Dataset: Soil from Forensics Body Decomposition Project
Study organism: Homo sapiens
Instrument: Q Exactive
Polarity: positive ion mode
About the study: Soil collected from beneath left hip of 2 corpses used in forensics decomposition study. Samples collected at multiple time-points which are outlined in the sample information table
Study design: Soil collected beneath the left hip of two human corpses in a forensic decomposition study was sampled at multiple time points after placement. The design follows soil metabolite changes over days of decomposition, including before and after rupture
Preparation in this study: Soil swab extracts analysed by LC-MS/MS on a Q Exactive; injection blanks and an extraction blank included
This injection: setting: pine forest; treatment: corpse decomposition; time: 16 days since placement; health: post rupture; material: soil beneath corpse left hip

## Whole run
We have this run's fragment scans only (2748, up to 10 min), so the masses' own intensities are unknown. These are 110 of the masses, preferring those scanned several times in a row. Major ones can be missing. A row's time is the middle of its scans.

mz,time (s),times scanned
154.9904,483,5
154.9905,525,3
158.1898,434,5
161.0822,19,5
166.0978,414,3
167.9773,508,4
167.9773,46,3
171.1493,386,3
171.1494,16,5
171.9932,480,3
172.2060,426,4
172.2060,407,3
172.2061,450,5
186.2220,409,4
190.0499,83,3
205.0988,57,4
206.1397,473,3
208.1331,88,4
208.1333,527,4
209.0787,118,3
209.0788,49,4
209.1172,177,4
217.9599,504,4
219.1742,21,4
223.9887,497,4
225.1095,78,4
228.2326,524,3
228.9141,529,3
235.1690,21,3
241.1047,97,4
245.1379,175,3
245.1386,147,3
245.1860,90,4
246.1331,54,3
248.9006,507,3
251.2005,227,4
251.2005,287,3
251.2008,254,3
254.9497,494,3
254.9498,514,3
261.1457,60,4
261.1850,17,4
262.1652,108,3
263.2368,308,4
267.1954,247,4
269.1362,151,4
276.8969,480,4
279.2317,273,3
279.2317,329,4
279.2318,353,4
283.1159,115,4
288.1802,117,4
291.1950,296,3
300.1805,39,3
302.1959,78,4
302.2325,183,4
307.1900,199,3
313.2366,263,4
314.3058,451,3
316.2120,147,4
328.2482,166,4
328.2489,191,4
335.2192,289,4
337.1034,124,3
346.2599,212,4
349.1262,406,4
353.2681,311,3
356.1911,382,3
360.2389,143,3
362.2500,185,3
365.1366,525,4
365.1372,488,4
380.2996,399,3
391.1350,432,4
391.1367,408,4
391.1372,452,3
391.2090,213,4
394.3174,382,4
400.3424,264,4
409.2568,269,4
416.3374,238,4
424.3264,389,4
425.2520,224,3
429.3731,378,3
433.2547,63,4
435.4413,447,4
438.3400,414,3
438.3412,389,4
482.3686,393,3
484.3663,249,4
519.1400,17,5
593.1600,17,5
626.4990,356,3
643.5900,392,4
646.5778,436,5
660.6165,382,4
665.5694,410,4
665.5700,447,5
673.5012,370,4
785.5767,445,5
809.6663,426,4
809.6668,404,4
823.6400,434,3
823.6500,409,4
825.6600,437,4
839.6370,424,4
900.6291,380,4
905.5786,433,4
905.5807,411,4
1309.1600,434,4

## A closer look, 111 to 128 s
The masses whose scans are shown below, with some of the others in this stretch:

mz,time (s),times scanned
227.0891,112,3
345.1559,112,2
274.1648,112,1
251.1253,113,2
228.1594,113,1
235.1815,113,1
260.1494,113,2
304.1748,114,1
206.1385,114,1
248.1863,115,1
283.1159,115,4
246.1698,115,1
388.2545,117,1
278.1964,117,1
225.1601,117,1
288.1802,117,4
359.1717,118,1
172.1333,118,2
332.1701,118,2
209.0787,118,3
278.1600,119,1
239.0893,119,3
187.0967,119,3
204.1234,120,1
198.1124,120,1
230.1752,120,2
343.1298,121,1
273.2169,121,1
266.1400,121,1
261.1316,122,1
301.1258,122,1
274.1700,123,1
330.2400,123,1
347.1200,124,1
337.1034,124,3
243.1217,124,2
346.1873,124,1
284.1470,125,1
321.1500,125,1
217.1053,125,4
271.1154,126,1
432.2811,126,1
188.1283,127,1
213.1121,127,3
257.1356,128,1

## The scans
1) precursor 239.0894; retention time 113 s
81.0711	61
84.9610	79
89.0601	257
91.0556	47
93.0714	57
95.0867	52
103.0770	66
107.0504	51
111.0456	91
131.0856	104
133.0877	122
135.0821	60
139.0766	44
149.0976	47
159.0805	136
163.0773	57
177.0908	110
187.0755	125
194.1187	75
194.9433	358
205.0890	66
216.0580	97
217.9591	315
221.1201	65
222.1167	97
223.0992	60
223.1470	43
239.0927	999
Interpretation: Small ions: 89.0601 C4H9O2+. Often a marker: 89.0601 (polyethylene glycol unit); isomers are possible. Formula: undetermined. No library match.

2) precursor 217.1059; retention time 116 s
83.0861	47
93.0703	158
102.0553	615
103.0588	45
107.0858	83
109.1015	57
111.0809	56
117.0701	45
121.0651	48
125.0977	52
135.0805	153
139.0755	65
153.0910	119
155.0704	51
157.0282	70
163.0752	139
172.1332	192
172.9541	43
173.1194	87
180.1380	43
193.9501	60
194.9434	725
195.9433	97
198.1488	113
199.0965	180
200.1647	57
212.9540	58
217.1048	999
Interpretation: Losses from the precursor: H2O to 199.0965, 3 H2O to 163.0752, CH2O2 + H2O to 153.0910. Small ions: 155.0704 C8H11O3+, 117.0701 C9H9+, 111.0809 C7H11O+, 109.1015 C8H13+, 107.0858 C8H11+, 93.0703 C7H9+, 83.0861 C6H11+. Formula: undetermined. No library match.

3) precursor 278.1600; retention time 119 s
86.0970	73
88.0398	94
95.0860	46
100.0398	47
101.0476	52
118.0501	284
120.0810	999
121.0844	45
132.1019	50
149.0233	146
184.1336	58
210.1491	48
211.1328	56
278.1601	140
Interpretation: Ion formula probably C12H24NO6+. Another ion of the same compound would help confirm this. (p = 0.73).
Peak formulas, by exact mass: 278.1601 = C12H24NO6+ (precursor); 184.1336 = C10H18NO2+ (loss of C2H6O4); 149.0233 = C8H5O3+; 132.1019 = C6H14NO2+; 120.0810 = C8H10N+; 118.0501 = C4H8NO3+; 100.0398 = C4H6NO2+; 95.0860 = C7H11+; 88.0398 = C3H6NO2+; 86.0970 = C5H12N+

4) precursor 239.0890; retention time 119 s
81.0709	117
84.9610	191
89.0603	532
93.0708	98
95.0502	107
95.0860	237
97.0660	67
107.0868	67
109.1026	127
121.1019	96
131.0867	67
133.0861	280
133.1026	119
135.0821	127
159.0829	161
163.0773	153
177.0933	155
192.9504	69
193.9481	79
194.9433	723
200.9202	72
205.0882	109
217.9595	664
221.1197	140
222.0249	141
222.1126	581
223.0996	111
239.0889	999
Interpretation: Ion formula probably C10H16NaO5+. The call may need more than this one scan.

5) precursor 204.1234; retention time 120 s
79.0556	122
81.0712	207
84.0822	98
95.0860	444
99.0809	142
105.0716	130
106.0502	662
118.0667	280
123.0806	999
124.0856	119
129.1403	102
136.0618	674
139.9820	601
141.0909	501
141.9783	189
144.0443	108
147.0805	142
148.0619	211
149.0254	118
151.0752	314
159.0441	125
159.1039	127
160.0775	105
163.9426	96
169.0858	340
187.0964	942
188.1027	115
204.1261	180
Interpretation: Ion formula probably C9H18NO4+. (p = 0.88).
Peak formulas, by exact mass: 187.0964 = C9H15O4+ (loss of NH3); 169.0858 = C9H13O3+ (loss of H2O + NH3); 151.0752 = C9H11O2+ (loss of 2 H2O + NH3); 141.0909 = C8H13O2+ (loss of CH5NO2); 123.0806 = C8H11O+; 106.0502 = C3H8NO3+ (loss of C6H10O); 99.0809 = C6H11O+; 95.0860 = C7H11+

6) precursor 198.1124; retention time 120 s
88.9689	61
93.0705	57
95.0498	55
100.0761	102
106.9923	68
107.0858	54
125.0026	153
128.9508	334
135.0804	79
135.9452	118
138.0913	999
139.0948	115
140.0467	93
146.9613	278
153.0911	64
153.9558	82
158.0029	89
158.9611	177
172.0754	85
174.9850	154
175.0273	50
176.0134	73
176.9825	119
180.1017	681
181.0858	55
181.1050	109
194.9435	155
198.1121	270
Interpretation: The ion is C10H16NO3+. (p = 0.99).
Peak formulas, by exact mass: 198.1121 = C10H16NO3+ (precursor); 181.0858 = C10H13O3+ (loss of NH3); 180.1017 = C10H14NO2+ (loss of H2O); 153.0911 = C9H13O2+ (loss of CH3NO); 138.0913 = C8H12NO+ (loss of C2H4O2); 135.0804 = C9H11O+ (loss of CH5NO2); 107.0858 = C8H11+ (loss of C2H5NO3); 100.0761 = C5H10NO+ (loss of C5H6O2); 95.0498 = C6H7O+; 93.0705 = C7H9+
Possible structures for C10H15NO3 [M+H]+ (probability): Mutanocyclin, CC(=O)C1=C(O)C(CC(C)C)NC1=O (14%); 4-acetyl-2-butyl-3-hydroxy-1,2-dihydropyrrol-5-one, CCCCC1NC(=O)C(C(C)=O)=C1O (12%); something else (74%)

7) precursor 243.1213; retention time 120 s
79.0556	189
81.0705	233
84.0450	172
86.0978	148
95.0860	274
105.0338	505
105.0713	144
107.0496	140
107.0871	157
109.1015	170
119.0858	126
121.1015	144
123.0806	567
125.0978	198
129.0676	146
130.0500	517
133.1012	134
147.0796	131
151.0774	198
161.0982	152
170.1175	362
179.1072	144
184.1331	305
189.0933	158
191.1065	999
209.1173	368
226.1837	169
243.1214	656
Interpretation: Small ions: 170.1175 C9H16NO2+, 123.0806 C8H11O+, 119.0858 C9H11+, 109.1015 C8H13+, 107.0496 C7H7O+, 95.0860 C7H11+, 84.0450 C4H6NO+, 81.0705 C6H9+. Often a marker: 84.0450 (glutamate or glutamine fragment); isomers are possible. Formula: undetermined. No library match.

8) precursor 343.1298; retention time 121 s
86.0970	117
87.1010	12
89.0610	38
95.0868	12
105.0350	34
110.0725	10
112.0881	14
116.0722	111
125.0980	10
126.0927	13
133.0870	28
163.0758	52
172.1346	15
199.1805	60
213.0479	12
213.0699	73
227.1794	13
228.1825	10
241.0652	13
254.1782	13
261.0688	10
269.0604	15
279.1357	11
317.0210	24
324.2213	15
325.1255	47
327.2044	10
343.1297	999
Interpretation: Ion formula probably C13H24N2NaO5S+. The call may need more than this one scan. (p = 0.58).
Peak formulas, by exact mass: 343.1297 = C13H24N2NaO5S+ (precursor); 241.0652 = C10H13N2O3S+; 213.0699 = C9H13N2O2S+; 213.0479 = C6H10N2NaO5+; 199.1805 = C11H23N2O+; 163.0758 = C10H11O2+; 86.0970 = C5H12N+

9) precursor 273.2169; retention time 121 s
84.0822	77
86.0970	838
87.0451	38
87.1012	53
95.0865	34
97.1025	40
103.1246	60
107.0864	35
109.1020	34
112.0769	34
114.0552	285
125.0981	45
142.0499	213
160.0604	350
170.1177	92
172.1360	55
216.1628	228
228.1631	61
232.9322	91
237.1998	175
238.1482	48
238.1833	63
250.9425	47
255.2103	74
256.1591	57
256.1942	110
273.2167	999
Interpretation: C14H29N2O3+; most likely C14H28N2O3 as [M+H]+. No structure assigned. (p = 0.91). Class: Fatty Acyls. A better scan would help confirm this.
Peak formulas, by exact mass: 273.2167 = C14H29N2O3+ (precursor); 170.1177 = C9H16NO2+; 142.0499 = C6H8NO3+; 114.0552 = C5H8NO2+; 109.1020 = C8H13+; 107.0864 = C8H11+; 95.0865 = C7H11+; 87.0451 = C4H7O2+; 86.0970 = C5H12N+
Possible structures for C14H28N2O3 [M+H]+ (probability): NCCCCCNC(=O)CCCCCCCC(=O)O (in silico) (18%); something else (82%)

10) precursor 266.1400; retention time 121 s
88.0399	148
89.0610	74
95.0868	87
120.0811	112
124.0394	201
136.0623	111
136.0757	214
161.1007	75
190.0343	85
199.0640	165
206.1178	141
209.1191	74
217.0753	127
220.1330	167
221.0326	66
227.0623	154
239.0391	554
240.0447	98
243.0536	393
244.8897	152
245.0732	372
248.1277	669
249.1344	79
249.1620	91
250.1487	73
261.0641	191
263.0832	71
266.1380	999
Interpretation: Small ions: 136.0757 C8H10NO+, 136.0623 C5H6N5+, 124.0394 C6H6NO2+, 120.0811 C8H10N+, 88.0399 C3H6NO2+. Often a marker: 136.0757 (tyrosine immonium), 136.0623 (protonated adenine), 120.0811 (phenylalanine immonium); isomers are possible. Formula: undetermined. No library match.

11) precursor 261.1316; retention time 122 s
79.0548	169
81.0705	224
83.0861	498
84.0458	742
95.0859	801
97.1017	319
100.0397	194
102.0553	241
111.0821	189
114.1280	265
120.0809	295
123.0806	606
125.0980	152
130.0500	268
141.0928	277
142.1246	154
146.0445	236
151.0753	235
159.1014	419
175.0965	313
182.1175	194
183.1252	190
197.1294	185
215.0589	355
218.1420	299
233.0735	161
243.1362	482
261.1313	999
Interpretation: Small ions: 159.1014 C8H15O3+, 123.0806 C8H11O+, 120.0809 C8H10N+, 114.1280 C7H16N+, 102.0553 C4H8NO2+, 100.0397 C4H6NO2+, 97.1017 C7H13+, 95.0859 C7H11+, 83.0861 C6H11+, 81.0705 C6H9+, 79.0548 C6H7+. Often a marker: 120.0809 (phenylalanine immonium); isomers are possible. Formula: undetermined. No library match.

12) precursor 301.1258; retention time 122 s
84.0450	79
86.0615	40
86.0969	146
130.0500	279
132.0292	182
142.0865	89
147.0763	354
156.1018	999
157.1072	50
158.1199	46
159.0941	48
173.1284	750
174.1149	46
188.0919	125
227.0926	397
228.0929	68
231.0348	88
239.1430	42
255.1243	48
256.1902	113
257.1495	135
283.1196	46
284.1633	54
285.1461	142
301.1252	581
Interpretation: Small ions: 156.1018 C8H14NO2+, 147.0763 C5H11N2O3+, 142.0865 C7H12NO2+, 130.0500 C5H8NO3+, 86.0969 C5H12N+, 84.0450 C4H6NO+. Formula: undetermined. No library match.

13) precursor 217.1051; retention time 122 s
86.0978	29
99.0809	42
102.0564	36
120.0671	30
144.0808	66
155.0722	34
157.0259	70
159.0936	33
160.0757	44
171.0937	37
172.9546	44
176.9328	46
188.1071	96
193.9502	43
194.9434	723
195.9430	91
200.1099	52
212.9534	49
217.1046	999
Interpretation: Likely inorganic or metal-containing ion. (p = 0.80)

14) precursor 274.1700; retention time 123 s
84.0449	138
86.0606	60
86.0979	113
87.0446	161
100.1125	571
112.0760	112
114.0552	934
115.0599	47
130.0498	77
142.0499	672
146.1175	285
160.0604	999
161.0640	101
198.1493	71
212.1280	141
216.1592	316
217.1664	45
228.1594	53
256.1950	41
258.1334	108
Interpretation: Small ions: 112.0760 C6H10NO+, 100.1125 C6H14N+, 86.0606 C4H8NO+, 84.0449 C4H6NO+. Formula: undetermined. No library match.

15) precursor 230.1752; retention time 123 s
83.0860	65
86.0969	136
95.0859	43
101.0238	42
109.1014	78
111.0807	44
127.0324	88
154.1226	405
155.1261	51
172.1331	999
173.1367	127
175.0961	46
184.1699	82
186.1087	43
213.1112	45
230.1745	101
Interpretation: C12H24NO3+; most likely C12H23NO3 as [M+H]+. No structure assigned. (p = 0.92).
Peak formulas, by exact mass: 230.1745 = C12H24NO3+ (precursor); 184.1699 = C11H22NO+ (loss of CH2O2); 172.1331 = C9H18NO2+ (loss of C3H6O); 154.1226 = C9H16NO+ (loss of C3H8O2); 111.0807 = C7H11O+; 109.1014 = C8H13+; 101.0238 = C4H5O3+; 95.0859 = C7H11+; 86.0969 = C5H12N+; 83.0860 = C6H11+

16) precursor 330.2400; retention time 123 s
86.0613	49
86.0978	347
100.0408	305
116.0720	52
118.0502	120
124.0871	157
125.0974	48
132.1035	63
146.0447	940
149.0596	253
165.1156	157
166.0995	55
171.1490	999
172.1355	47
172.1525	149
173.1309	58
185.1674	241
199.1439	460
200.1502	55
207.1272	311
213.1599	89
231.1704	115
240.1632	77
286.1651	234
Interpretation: C16H32N3O4+; most likely C16H31N3O4 as [M+H]+. No structure assigned. (p = 0.92).
Peak formulas, by exact mass: 231.1704 = C11H23N2O3+ (loss of C5H9NO); 213.1599 = C11H21N2O2+; 199.1439 = C10H19N2O2+; 171.1490 = C9H19N2O+; 165.1156 = C10H15NO+•; 149.0596 = C9H9O2+; 146.0447 = C5H8NO4+; 124.0871 = C6H10N3+; 118.0502 = C4H8NO3+
Possible structures for C16H31N3O4 [M+H]+ (probability): Val-Val-Ile, CCC(C)C(NC(=O)C(NC(=O)C(N)C(C)C)C(C)C)C(=O)O (6%); Val-Val-Leu, CC(C)CC(NC(=O)C(NC(=O)C(N)C(C)C)C(C)C)C(=O)O (4%); something else (90%)

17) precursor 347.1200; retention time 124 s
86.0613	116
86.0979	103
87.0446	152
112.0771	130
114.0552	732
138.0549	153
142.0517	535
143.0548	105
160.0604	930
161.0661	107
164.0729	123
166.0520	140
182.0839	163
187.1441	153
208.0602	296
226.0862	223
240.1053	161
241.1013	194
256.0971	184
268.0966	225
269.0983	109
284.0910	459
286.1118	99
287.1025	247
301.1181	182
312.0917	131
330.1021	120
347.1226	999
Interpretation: Small ions: 138.0549 C7H8NO2+, 114.0552 C5H8NO2+, 87.0446 C4H7O2+. Formula: undetermined. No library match.

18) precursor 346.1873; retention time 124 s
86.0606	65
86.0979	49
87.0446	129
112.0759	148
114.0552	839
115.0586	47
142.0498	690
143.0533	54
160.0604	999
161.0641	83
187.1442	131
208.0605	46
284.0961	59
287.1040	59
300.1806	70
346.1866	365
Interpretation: Small ions: 142.0498 C6H8NO3+, 114.0552 C5H8NO2+, 112.0759 C6H10NO+, 87.0446 C4H7O2+, 86.0606 C4H8NO+. Formula: undetermined. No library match.

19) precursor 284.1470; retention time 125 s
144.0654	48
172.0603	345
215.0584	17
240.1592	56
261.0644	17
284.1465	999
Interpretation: Ion formula probably C12H23NNaO5+. Another ion of the same compound would help confirm this. (p = 0.84).
Peak formulas, by exact mass: 284.1465 = C12H23NNaO5+ (precursor); 172.0603 = C7H10NO4+; 144.0654 = C6H10NO3+

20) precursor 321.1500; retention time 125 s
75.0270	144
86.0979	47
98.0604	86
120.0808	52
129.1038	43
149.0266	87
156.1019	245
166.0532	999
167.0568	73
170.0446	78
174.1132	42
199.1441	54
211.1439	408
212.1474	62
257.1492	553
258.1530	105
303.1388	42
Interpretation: Small ions: 120.0808 C8H10N+, 98.0604 C5H8NO+. Formula: undetermined. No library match.

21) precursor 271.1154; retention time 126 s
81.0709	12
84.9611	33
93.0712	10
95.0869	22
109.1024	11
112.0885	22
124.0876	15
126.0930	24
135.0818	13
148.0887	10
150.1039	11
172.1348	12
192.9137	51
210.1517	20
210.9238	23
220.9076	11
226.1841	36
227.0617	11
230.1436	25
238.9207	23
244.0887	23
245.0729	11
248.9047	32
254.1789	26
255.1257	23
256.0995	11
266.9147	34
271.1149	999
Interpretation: Likely inorganic or metal-containing ion. A better scan would help confirm this. (p = 0.78)

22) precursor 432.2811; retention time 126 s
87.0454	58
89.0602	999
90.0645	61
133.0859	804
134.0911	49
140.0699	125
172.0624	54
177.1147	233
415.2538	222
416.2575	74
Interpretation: The ion is C18H42NO10+. (p = 1.00). Class: Organooxygen compounds.
Peak formulas, by exact mass: 415.2538 = C18H39O10+ (loss of NH3); 177.1147 = C11H15NO+•; 89.0602 = C4H9O2+

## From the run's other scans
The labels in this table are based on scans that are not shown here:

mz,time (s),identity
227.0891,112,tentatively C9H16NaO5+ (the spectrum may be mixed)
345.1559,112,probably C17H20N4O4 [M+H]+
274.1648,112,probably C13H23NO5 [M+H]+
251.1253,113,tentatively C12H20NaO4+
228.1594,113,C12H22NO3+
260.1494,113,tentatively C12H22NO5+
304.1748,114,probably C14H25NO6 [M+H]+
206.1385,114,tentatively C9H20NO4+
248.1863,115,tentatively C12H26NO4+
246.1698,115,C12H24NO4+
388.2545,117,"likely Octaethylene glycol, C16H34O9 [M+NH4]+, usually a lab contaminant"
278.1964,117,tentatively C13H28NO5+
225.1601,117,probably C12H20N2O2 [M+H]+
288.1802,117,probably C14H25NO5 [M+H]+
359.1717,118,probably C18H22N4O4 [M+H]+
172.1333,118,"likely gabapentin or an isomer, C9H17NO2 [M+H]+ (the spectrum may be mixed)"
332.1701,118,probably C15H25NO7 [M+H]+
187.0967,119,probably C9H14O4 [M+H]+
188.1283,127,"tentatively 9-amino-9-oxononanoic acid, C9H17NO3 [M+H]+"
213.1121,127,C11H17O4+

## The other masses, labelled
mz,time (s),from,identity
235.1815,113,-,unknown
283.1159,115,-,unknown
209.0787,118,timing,probably [M+Na]+ of the molecule that gives 187.0967 (C9H14O4)
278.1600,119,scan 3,tentatively C12H24NO6+
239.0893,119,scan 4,tentatively C10H16NaO5+
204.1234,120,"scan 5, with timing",probably [M+NH4]+ of the molecule that gives 187.0967 (C9H14O4)
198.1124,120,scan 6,C10H16NO3+
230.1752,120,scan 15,probably C12H23NO3 [M+H]+
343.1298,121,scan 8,tentatively C13H24N2NaO5S+
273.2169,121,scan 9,probably C14H28N2O3 [M+H]+
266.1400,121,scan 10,unknown
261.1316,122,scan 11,unknown
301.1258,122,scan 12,unknown
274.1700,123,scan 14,unknown
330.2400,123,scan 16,probably C16H31N3O4 [M+H]+
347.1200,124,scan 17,unknown
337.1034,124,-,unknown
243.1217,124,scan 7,unknown
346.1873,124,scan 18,unknown
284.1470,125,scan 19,tentatively C12H23NNaO5+
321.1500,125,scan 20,unknown
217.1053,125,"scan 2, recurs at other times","unknown (perhaps background, or a peak's tail)"
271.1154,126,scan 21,probably an inorganic or metal-containing ion
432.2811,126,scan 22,C18H42NO10+
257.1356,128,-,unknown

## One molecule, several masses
- At 119 s, 3 masses probably come from one molecule, C9H14O4: 187.0967 [M+H]+, 209.0787 [M+Na]+ and 204.1234 [M+NH4]+.